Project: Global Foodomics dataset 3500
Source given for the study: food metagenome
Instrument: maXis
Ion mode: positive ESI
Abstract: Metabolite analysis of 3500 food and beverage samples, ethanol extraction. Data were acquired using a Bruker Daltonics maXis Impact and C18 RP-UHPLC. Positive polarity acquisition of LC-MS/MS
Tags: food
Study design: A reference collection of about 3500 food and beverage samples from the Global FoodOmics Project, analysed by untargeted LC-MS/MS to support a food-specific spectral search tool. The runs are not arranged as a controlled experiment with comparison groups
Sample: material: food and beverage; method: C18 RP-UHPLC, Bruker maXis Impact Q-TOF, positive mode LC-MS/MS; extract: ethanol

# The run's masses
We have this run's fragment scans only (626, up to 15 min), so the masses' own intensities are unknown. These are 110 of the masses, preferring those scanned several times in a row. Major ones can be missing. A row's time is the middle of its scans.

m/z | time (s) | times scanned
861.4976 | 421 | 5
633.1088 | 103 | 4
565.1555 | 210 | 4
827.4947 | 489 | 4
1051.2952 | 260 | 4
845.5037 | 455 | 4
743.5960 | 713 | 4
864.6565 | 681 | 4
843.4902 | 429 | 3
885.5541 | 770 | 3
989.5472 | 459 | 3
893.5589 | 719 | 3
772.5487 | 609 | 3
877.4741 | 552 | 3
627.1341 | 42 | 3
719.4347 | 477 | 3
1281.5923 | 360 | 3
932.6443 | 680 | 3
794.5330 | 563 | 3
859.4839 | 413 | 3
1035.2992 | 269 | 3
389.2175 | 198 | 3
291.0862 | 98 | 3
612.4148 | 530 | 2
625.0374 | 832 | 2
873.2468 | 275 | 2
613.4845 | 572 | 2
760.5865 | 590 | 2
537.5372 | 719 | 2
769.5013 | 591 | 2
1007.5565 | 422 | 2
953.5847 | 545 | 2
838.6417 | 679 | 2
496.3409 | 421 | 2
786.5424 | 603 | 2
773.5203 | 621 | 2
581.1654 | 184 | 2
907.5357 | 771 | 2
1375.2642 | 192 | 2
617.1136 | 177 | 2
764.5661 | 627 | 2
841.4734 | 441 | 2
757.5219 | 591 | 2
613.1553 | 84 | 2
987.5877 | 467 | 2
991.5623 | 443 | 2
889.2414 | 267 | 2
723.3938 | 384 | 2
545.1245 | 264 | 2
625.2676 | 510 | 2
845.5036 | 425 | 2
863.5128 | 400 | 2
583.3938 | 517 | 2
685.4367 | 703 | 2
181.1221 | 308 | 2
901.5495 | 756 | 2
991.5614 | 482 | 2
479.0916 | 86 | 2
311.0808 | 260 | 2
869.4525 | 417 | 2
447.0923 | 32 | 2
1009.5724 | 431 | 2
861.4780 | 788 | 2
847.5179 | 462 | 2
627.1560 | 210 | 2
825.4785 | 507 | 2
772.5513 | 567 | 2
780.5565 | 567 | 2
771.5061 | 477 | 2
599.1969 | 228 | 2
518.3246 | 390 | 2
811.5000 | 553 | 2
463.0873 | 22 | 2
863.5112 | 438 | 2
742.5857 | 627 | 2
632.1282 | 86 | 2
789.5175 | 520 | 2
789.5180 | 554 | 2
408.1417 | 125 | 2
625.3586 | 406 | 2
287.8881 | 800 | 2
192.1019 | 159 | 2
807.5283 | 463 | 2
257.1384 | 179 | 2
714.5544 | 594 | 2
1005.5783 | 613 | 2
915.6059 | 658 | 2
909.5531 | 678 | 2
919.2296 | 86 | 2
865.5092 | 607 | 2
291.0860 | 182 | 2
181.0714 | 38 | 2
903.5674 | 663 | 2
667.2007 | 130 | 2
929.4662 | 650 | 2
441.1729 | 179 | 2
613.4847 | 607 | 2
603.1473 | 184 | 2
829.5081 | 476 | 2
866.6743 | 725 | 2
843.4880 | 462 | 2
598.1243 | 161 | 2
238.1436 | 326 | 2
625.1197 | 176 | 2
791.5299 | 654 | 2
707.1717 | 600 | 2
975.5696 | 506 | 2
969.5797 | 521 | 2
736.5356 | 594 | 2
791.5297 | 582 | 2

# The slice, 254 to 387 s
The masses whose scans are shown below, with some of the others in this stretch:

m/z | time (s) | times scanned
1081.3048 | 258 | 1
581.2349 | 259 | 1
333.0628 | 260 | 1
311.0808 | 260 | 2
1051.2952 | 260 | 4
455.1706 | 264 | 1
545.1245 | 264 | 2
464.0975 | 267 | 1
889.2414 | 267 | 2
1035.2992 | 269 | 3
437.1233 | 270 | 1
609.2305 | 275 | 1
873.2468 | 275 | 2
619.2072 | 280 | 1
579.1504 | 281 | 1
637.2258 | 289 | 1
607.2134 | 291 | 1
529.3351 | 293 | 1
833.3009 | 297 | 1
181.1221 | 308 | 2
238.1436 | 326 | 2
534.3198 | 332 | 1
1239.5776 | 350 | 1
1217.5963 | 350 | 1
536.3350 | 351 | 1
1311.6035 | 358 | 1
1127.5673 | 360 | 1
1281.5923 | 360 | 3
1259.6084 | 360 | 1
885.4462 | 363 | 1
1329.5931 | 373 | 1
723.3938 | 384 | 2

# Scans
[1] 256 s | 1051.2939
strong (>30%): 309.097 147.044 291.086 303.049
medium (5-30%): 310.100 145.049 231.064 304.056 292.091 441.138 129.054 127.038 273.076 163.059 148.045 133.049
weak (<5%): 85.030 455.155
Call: Likely formula C47H54O27 ([M+H]+, ion C47H55O27+). Confidence 0.96.
Candidates for C47H54O27 [M+H]+, with the chance of each: Camelliquercetiside A, CC1OC(OCC2OC(Oc3c(-c4ccc(O)c(O)c4)oc4cc(O)cc(O)c4c3=O)C(OC(=O)C=Cc3ccc(O)cc3)C(OC3OCC(O)C(O)C3O)C2O)C(O)C(OC2OC(CO)C(O)C(O)C2O)C1O 0.11 | something else 0.89
Assigned peaks: 455.155 C21H27O11+ | 441.138 C20H25O11+ | 309.097 C15H17O7+ | 303.049 C15H11O7+ | 291.086 C15H15O6+ | 273.076 C15H13O5+ | 231.064 C13H11O4+ | 163.059 C6H11O5+ | 147.044 C9H7O2+ | 145.049 C6H9O4+ | 133.049 C5H9O4+ | 129.054 C6H9O3+ | 127.038 C6H7O3+

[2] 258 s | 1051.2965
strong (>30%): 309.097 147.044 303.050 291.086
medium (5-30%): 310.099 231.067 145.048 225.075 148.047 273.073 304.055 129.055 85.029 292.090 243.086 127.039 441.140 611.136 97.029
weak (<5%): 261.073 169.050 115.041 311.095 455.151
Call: Likely formula C47H54O27 ([M+H]+, ion C47H55O27+). Confidence 0.95.
Candidates for C47H54O27 [M+H]+, with the chance of each: Camelliquercetiside A, CC1OC(OCC2OC(Oc3c(-c4ccc(O)c(O)c4)oc4cc(O)cc(O)c4c3=O)C(OC(=O)C=Cc3ccc(O)cc3)C(OC3OCC(O)C(O)C3O)C2O)C(O)C(OC2OC(CO)C(O)C(O)C2O)C1O 0.11 | something else 0.89
Assigned peaks: 611.136 C30H27O14+ | 455.151 C28H23O6+ | 441.140 C20H25O11+ | 311.095 C11H19O10+ | 309.097 C15H17O7+ | 303.050 C15H11O7+ | 291.086 C15H15O6+ | 243.086 C11H15O6+ | 225.075 C11H13O5+ | 169.050 C8H9O4+ | 147.044 C9H7O2+ | 129.055 C6H9O3+ | 127.039 C6H7O3+ | 97.029 C5H5O2+ | 85.029 C4H5O2+

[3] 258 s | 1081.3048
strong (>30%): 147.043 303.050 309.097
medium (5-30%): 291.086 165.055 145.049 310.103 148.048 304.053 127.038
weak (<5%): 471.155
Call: [M+H]+ of C48H56O28; a weak lead is CC1OC(OCC2OC(Oc3c(-c4ccc(O)c(O)c4)oc4cc(O)cc(O)c4c3=O)C(OC(=O)C=Cc3ccc(O)cc3)C(OC3OC(CO)C(O)C(O)C3O)C2O)C(O)C(OC2OC(CO)C(O)C(O)C2O)C1O or something close to it. Confidence 0.53.
Candidates for C48H56O28 [M+H]+, with the chance of each: CC1OC(OCC2OC(Oc3c(-c4ccc(O)c(O)c4)oc4cc(O)cc(O)c4c3=O)C(OC(=O)C=Cc3ccc(O)cc3)C(OC3OC(CO)C(O)C(O)C3O)C2O)C(O)C(OC2OC(CO)C(O)C(O)C2O)C1O 0.11 | something else 0.89
Assigned peaks: 309.097 C15H17O7+ | 303.050 C15H11O7+ | 291.086 C15H15O6+ | 165.055 C9H9O3+ | 147.043 C9H7O2+ | 145.049 C6H9O4+ | 127.038 C6H7O3+

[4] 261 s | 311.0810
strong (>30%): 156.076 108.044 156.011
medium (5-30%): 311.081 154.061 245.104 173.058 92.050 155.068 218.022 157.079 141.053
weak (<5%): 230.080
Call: Likely Sulfadimethoxine, COc1cc(NS(=O)(=O)c2ccc(N)cc2)nc(OC)n1 (C12H14N4O4S, [M+H]+). Confidence 0.79. Likely class: Benzene and substituted derivatives.
Candidates for C12H14N4O4S [M+H]+, with the chance of each: Sulfadimethoxine, COc1cc(NS(=O)(=O)c2ccc(N)cc2)nc(OC)n1 0.79 | sulphamoprine, COc1cc(OC)nc(NS(=O)(=O)c2ccc(N)cc2)n1 0.09 | Sulfadoxine, COc1ncnc(NS(=O)(=O)c2ccc(N)cc2)c1OC 0.05 | something else 0.07
Assigned peaks: 311.081 C12H15N4O4S+ (precursor) | 245.104 C12H13N4O2+ (H2O2S lost) | 218.022 C6H8N3O4S+ from *S(=O)(=O)Nc1cc(OC)nc(OC)n1 | 156.076 C6H10N3O2+ from *Nc1cc(OC)nc(OC)n1 | 156.011 C6H6NO2S+ from *S(=O)(=O)c1ccc(N)cc1 | 154.061 C6H8N3O2+ from *Nc1cc(OC)nc(OC)n1 | 108.044 C6H6NO+ | 92.050 C6H6N+ from *c1ccc(N)cc1

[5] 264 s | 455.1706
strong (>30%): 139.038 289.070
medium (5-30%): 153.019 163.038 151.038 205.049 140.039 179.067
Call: Best ion formula, uncertain: C25H27O8+. Confidence 0.76.
Assigned peaks: 289.070 C15H13O6+ | 205.049 C11H9O4+ | 163.038 C9H7O3+ | 153.019 C7H5O4+ | 151.038 C8H7O3+ | 139.038 C7H7O3+

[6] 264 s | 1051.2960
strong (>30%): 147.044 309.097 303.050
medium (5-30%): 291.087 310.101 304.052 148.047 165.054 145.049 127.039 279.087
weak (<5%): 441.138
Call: Likely formula C47H54O27 ([M+H]+, ion C47H55O27+). Confidence 0.97. Likely class: Flavonoids.
Candidates for C47H54O27 [M+H]+, with the chance of each: Camelliquercetiside A, CC1OC(OCC2OC(Oc3c(-c4ccc(O)c(O)c4)oc4cc(O)cc(O)c4c3=O)C(OC(=O)C=Cc3ccc(O)cc3)C(OC3OCC(O)C(O)C3O)C2O)C(O)C(OC2OC(CO)C(O)C(O)C2O)C1O 0.11 | something else 0.89
Assigned peaks: 441.138 C20H25O11+ | 309.097 C15H17O7+ | 303.050 C15H11O7+ | 291.087 C15H15O6+ | 279.087 C14H15O6+ | 165.054 C9H9O3+ | 147.044 C9H7O2+ | 145.049 C6H9O4+ | 127.039 C6H7O3+

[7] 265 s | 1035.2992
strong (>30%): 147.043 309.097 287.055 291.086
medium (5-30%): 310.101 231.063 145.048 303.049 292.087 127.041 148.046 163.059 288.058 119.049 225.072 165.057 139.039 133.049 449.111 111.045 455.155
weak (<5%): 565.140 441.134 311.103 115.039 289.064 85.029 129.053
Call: [M+H]+ of C47H54O26; a weak lead is CC1OC(OCC2OC(Oc3c(-c4ccc(O)cc4)oc4cc(O)cc(O)c4c3=O)C(OC(=O)C=Cc3ccc(O)cc3)C(OC3OCC(O)C(O)C3O)C2O)C(O)C(OC2OC(CO)C(O)C(O)C2O)C1O or something close to it. Confidence 0.53.
Candidates for C47H54O26 [M+H]+, with the chance of each: CC1OC(OCC2OC(Oc3c(-c4ccc(O)cc4)oc4cc(O)cc(O)c4c3=O)C(OC(=O)C=Cc3ccc(O)cc3)C(OC3OCC(O)C(O)C3O)C2O)C(O)C(OC2OC(CO)C(O)C(O)C2O)C1O 0.40 | CC1OC(OCC2OC(Oc3c(-c4ccc(O)cc4)oc4cc(O)cc(O)c4c3=O)C(OC(=O)C=Cc3ccc(O)cc3)C(OC3OC(CO)C(O)C(O)C3O)C2O)C(O)C(OC2OCC(O)C(O)C2O)C1O (in silico) 0.04 | something else 0.56
Assigned peaks: 455.155 C21H27O11+ | 449.111 C14H25O16+ | 441.134 C27H21O6+ | 309.097 C15H17O7+ | 303.049 C15H11O7+ | 291.086 C15H15O6+ | 287.055 C15H11O6+ | 231.063 C13H11O4+ | 163.059 C6H11O5+ | 147.043 C9H7O2+ | 139.039 C7H7O3+ | 133.049 C5H9O4+ | 119.049 C8H7O+ | 115.039 C5H7O3+ | 85.029 C4H5O2+

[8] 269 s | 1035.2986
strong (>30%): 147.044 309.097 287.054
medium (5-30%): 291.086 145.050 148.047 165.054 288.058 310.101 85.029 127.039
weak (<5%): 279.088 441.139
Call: [M+H]+ of C47H54O26; a weak lead is CC1OC(OCC2OC(Oc3c(-c4ccc(O)cc4)oc4cc(O)cc(O)c4c3=O)C(OC(=O)C=Cc3ccc(O)cc3)C(OC3OCC(O)C(O)C3O)C2O)C(O)C(OC2OC(CO)C(O)C(O)C2O)C1O or something close to it. Confidence 0.53.
Candidates for C47H54O26 [M+H]+, with the chance of each: CC1OC(OCC2OC(Oc3c(-c4ccc(O)cc4)oc4cc(O)cc(O)c4c3=O)C(OC(=O)C=Cc3ccc(O)cc3)C(OC3OCC(O)C(O)C3O)C2O)C(O)C(OC2OC(CO)C(O)C(O)C2O)C1O 0.40 | CC1OC(OCC2OC(Oc3c(-c4ccc(O)cc4)oc4cc(O)cc(O)c4c3=O)C(OC(=O)C=Cc3ccc(O)cc3)C(OC3OC(CO)C(O)C(O)C3O)C2O)C(O)C(OC2OCC(O)C(O)C2O)C1O (in silico) 0.04 | something else 0.56
Assigned peaks: 441.139 C20H25O11+ | 309.097 C15H17O7+ | 291.086 C15H15O6+ | 287.054 C15H11O6+ | 279.088 C14H15O6+ | 165.054 C9H9O3+ | 147.044 C9H7O2+ | 145.050 C6H9O4+ | 127.039 C6H7O3+

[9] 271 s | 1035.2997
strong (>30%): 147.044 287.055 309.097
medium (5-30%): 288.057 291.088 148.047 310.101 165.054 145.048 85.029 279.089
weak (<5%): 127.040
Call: [M+H]+ of C47H54O26; a weak lead is CC1OC(OCC2OC(Oc3c(-c4ccc(O)cc4)oc4cc(O)cc(O)c4c3=O)C(OC(=O)C=Cc3ccc(O)cc3)C(OC3OCC(O)C(O)C3O)C2O)C(O)C(OC2OC(CO)C(O)C(O)C2O)C1O or something close to it. Confidence 0.53. Likely class: Flavonoids.
Candidates for C47H54O26 [M+H]+, with the chance of each: CC1OC(OCC2OC(Oc3c(-c4ccc(O)cc4)oc4cc(O)cc(O)c4c3=O)C(OC(=O)C=Cc3ccc(O)cc3)C(OC3OCC(O)C(O)C3O)C2O)C(O)C(OC2OC(CO)C(O)C(O)C2O)C1O 0.40 | CC1OC(OCC2OC(Oc3c(-c4ccc(O)cc4)oc4cc(O)cc(O)c4c3=O)C(OC(=O)C=Cc3ccc(O)cc3)C(OC3OC(CO)C(O)C(O)C3O)C2O)C(O)C(OC2OCC(O)C(O)C2O)C1O (in silico) 0.04 | something else 0.56
Assigned peaks: 309.097 C15H17O7+ | 291.088 C15H15O6+ | 287.055 C15H11O6+ | 165.054 C9H9O3+ | 147.044 C9H7O2+ | 145.048 C6H9O4+ | 127.040 C6H7O3+ | 85.029 C4H5O2+

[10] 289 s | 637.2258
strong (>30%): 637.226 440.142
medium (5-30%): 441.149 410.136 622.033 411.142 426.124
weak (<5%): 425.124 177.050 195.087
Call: [M+Na]+ of C32H38O12; a weak lead is COc1ccc(C(O)C(CO)Oc2c(OC)cc(C3OCC4C(c5cc(OC)c(O)c(OC)c5)OCC34)cc2OC)cc1O or something close to it. Confidence 0.52.
Assigned peaks: 637.226 C32H38NaO12+ (precursor) | 441.149 C22H26NaO8+ | 440.142 C22H25NaO8+• | 425.124 C23H21O8+ | 195.087 C7H15O6+

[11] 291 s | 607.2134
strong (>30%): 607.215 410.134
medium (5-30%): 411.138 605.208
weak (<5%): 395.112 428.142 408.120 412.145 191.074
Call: Likely formula C31H36O11 ([M+Na]+, ion C31H36NaO11+). Confidence 0.94. Likely class: Furanoid lignans.
Candidates for C31H36O11 [M+Na]+, with the chance of each: buddlenol B, COc1cc(C(O)C(CO)Oc2c(OC)cc(C3Oc4c(OC)cc(C=CCO)cc4C3CO)cc2OC)ccc1O 0.25 | Hedyotol C, COc1cc(C(O)C(CO)Oc2c(OC)cc(C3OCC4C(c5ccc(O)c(OC)c5)OCC34)cc2OC)ccc1O 0.23 | something else 0.52

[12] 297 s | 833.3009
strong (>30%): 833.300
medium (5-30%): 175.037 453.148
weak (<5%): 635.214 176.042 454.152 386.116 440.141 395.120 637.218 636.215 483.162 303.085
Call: Likely formula C42H50O16 ([M+Na]+, ion C42H50NaO16+). Confidence 0.80.
Candidates for C42H50O16 [M+Na]+, with the chance of each: COc1cc(C(O)C(CO)Oc2c(OC)cc(C3OCC4C(c5cc(OC)c(OC(CO)C(O)c6ccc(O)c(OC)c6)c(OC)c5)OCC34)cc2OC)ccc1O 0.22 | COc1cc(C(O)C(CO)Oc2ccc(C(O)C(CO)Oc3c(OC)cc(C4OCC5C(c6cc(OC)c(O)c(OC)c6)OCC45)cc3OC)cc2OC)ccc1O 0.06 | COc1cc(C(O)C(CO)Oc2c(OC)cc(C(O)C(CO)Oc3c(OC)cc(C4Oc5c(OC)cc(C=CCO)cc5C4CO)cc3OC)cc2OC)ccc1O 0.05 | COc1cc(C(O)C(CO)Oc2c(OC)cc(C3OCC4C(c5cc(OC)c(OC(CO)C(O)c6cccc(O)c6OC)c(OC)c5)OCC34)cc2OC)ccc1O 0.04 | something else 0.63
Assigned peaks: 833.300 C42H50NaO16+ (precursor) | 635.214 C34H35O12+ | 395.120 C15H23O12+ | 175.037 C8H8NaO3+

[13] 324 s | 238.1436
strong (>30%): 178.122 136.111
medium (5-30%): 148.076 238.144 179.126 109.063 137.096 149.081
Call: Likely formula C13H19NO3 ([M+H]+, ion C13H20NO3+). Confidence 0.86.
Assigned peaks: 238.144 C13H20NO3+ (precursor) | 178.122 C11H16NO+ (C2H4O2 lost) | 148.076 C9H10NO+ (C4H10O2 lost) | 137.096 C9H13O+ | 136.111 C9H14N+

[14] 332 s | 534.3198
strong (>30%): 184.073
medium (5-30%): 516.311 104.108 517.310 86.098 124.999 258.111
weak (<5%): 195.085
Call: Likely the lipid PC 18:2 (C26H48NO8P, [M+H]+). Confidence 0.85.
Assigned peaks: 516.311 C26H47NO7P+ (H2O lost) | 184.073 C5H15NO4P+ | 124.999 C2H6O4P+ | 104.108 C5H14NO+

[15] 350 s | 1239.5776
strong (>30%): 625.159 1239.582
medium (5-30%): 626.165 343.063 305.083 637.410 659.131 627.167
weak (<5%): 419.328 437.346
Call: Composition C59H92NaO26+; not identified further. Much of the strong signal is not assigned to this ion.

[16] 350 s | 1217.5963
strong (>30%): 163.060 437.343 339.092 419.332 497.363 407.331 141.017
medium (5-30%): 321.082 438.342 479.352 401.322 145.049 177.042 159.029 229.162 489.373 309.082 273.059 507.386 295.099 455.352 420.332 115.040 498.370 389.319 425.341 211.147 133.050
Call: [M+H]+ of C59H92O26; a weak lead is Chakasaponins I, CC=C(C)C(=O)OC1C(OC(C)=O)C2(CO)C(O)CC3(C)C(=CCC4C5(C)CCC(OC6OC(C(=O)O)C(O)C(OC7OCC(O)C(O)C7OC7OCC(O)C(O)C7O)C6OC6OC(CO)C(O)C(O)C6O)C(C)(C)C5CCC43C)C2CC1(C)C or something close to it. Confidence 0.52.
Candidates for C59H92O26 [M+H]+, with the chance of each: Chakasaponins I, CC=C(C)C(=O)OC1C(OC(C)=O)C2(CO)C(O)CC3(C)C(=CCC4C5(C)CCC(OC6OC(C(=O)O)C(O)C(OC7OCC(O)C(O)C7OC7OCC(O)C(O)C7O)C6OC6OC(CO)C(O)C(O)C6O)C(C)(C)C5CCC43C)C2CC1(C)C 0.13 | CC=C(C)C(=O)OC1C(OC(C)=O)C(C)(C)CC2C3=CCC4C5(C)CCC(OC6OC(C(=O)O)C(O)C(OC7OCC(O)C(O)C7OC7OCC(O)C(O)C7O)C6OC6OC(CO)C(O)C(O)C6O)C(C)(C)C5CCC4(C)C3(C)CC(O)C21CO 0.07 | CC=C(C)C(=O)OC1C(O)C2(COC(C)=O)C(O)CC3(C)C(=CCC4C5(C)CCC(OC6OC(C(=O)O)C(O)C(OC7OCC(O)C(O)C7OC7OCC(O)C(O)C7O)C6OC6OC(CO)C(O)C(O)C6O)C(C)(C)C5CCC43C)C2CC1(C)C 0.05 | something else 0.75
Assigned peaks: 507.386 C27H55O8+ | 498.370 C32H50O4+• | 497.363 C32H49O4+ | 489.373 C34H49O2+ | 479.352 C32H47O3+ | 455.352 C30H47O3+ | 437.343 C30H45O2+ | 425.341 C29H45O2+ | 419.332 C30H43O+ | 407.331 C29H43O+ | 401.322 C30H41+ | 389.319 C29H41+ | 339.092 C12H19O11+ | 321.082 C12H17O10+ | 309.082 C11H17O10+ | 273.059 C11H13O8+ | 211.147 C16H19+ | 163.060 C6H11O5+ | 159.029 C6H7O5+ | 145.049 C6H9O4+ | 141.017 C6H5O4+ | 133.050 C5H9O4+

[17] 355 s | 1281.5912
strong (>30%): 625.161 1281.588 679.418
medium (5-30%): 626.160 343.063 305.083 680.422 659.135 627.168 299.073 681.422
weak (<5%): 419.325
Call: Best ion formula, uncertain: C61H94NaO27+. Much of the strong signal is not assigned to this ion.

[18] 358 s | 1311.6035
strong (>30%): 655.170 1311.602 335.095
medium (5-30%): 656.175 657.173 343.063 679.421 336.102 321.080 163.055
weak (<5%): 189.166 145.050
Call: Likely formula C62H96O28 ([M+Na]+, ion C62H96NaO28+). Much of the strong signal is not assigned to this ion.

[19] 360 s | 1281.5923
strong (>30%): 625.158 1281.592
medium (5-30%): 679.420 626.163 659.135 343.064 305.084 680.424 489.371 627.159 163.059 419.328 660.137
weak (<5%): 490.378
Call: Best ion formula, uncertain: C61H94NaO27+. Much of the strong signal is not assigned to this ion.

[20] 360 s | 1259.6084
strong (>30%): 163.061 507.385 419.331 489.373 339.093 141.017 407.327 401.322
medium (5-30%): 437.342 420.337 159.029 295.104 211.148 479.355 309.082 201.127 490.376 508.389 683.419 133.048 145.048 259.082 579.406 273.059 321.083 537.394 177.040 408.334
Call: Likely formula C61H94O27 ([M+H]+, ion C61H95O27+). This ion alone may not settle the call. Confidence 0.75.
Assigned peaks: 489.373 C34H49O2+ | 479.355 C25H51O8+ | 437.342 C30H45O2+ | 419.331 C30H43O+ | 407.327 C29H43O+ | 401.322 C30H41+ | 339.093 C12H19O11+ | 321.083 C12H17O10+ | 309.082 C11H17O10+ | 295.104 C11H19O9+ | 273.059 C11H13O8+ | 259.082 C11H15O7+ | 211.148 C16H19+ | 201.127 C14H17O+ | 163.061 C6H11O5+ | 159.029 C6H7O5+ | 145.048 C6H9O4+ | 141.017 C6H5O4+

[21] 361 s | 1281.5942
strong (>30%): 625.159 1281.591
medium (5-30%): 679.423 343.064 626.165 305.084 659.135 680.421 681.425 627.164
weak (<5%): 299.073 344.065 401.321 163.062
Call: Elutes with scan 20, and together they fit one molecule, C61H94O27, as [M+H]+ there and [M+Na]+ here. The ion is then C61H94NaO27+.

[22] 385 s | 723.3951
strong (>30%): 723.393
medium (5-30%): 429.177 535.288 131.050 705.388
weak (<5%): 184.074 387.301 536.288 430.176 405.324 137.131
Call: Formula only (level 4): C45H52F2N2O4, [M+H]+.
Assigned peaks: 723.393 C45H53F2N2O4+ (precursor) | 705.388 C45H51F2N2O3+ (H2O lost) | 430.176 C28H24F2O2+• | 131.050 C6H8FO2+

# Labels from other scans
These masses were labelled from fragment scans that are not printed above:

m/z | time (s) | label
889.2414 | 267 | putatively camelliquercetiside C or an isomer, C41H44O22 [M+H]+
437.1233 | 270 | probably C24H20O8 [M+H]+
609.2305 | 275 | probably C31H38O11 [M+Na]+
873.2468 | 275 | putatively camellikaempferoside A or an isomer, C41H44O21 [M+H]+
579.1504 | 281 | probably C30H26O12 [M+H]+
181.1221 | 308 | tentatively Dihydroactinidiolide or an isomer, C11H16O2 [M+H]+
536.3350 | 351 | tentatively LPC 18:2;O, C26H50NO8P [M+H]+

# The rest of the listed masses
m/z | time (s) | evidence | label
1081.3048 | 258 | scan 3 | tentatively CC1OC(OCC2OC(Oc3c(-c4ccc(O)c(O)c4)oc4cc(O)cc(O)c4c3=O)C(OC(=O)C=Cc3ccc(O)cc3)C(OC3OC(CO)C(O)C(O)C3O)C2O)C(O)C(OC2OC(CO)C(O)C(O)C2O)C1O or an isomer, C48H56O28 [M+H]+
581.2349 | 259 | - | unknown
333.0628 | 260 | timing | probably [M+Na]+ of the molecule that gives 311.0808 (likely Sulfadimethoxine), often an added standard
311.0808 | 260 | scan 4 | likely Sulfadimethoxine, C12H14N4O4S [M+H]+, often an added standard
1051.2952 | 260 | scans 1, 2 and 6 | probably C47H54O27 [M+H]+
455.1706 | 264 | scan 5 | tentatively C25H27O8+
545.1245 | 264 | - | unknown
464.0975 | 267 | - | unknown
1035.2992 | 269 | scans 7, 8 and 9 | tentatively CC1OC(OCC2OC(Oc3c(-c4ccc(O)cc4)oc4cc(O)cc(O)c4c3=O)C(OC(=O)C=Cc3ccc(O)cc3)C(OC3OCC(O)C(O)C3O)C2O)C(O)C(OC2OC(CO)C(O)C(O)C2O)C1O or an isomer, C47H54O26 [M+H]+
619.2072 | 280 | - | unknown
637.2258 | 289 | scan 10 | tentatively COc1ccc(C(O)C(CO)Oc2c(OC)cc(C3OCC4C(c5cc(OC)c(O)c(OC)c5)OCC34)cc2OC)cc1O or an isomer, C32H38O12 [M+Na]+
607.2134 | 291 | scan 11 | probably C31H36O11 [M+Na]+
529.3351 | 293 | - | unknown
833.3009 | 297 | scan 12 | probably C42H50O16 [M+Na]+
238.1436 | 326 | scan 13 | probably C13H19NO3 [M+H]+
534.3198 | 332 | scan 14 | likely PC 18:2, C26H48NO8P [M+H]+
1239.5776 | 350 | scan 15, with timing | probably [M+Na]+ of the molecule that gives 1217.5963 (tentatively Chakasaponins I or an isomer)
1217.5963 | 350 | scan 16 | tentatively Chakasaponins I or an isomer, C59H92O26 [M+H]+
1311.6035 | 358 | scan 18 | probably C62H96O28 [M+Na]+ (the spectrum may be mixed)
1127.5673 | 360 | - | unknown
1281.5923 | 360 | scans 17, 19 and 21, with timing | probably [M+Na]+ of the molecule that gives 1259.6084 (C61H94O27)
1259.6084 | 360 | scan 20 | probably C61H94O27 [M+H]+
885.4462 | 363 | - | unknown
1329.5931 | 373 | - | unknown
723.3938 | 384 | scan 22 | probably C45H52F2N2O4 [M+H]+

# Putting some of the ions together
- At 260 s, 2 masses probably come from one molecule, likely Sulfadimethoxine (C12H14N4O4S), often an added standard: 311.0808 [M+H]+ and 333.0628 [M+Na]+.
- At 350 s, 2 masses probably come from one molecule, tentatively Chakasaponins I or an isomer (C59H92O26): 1217.5963 [M+H]+ and 1239.5776 [M+Na]+.
- At 360 s, 2 masses probably come from one molecule, C61H94O27: 1259.6084 [M+H]+ and 1281.5923 [M+Na]+.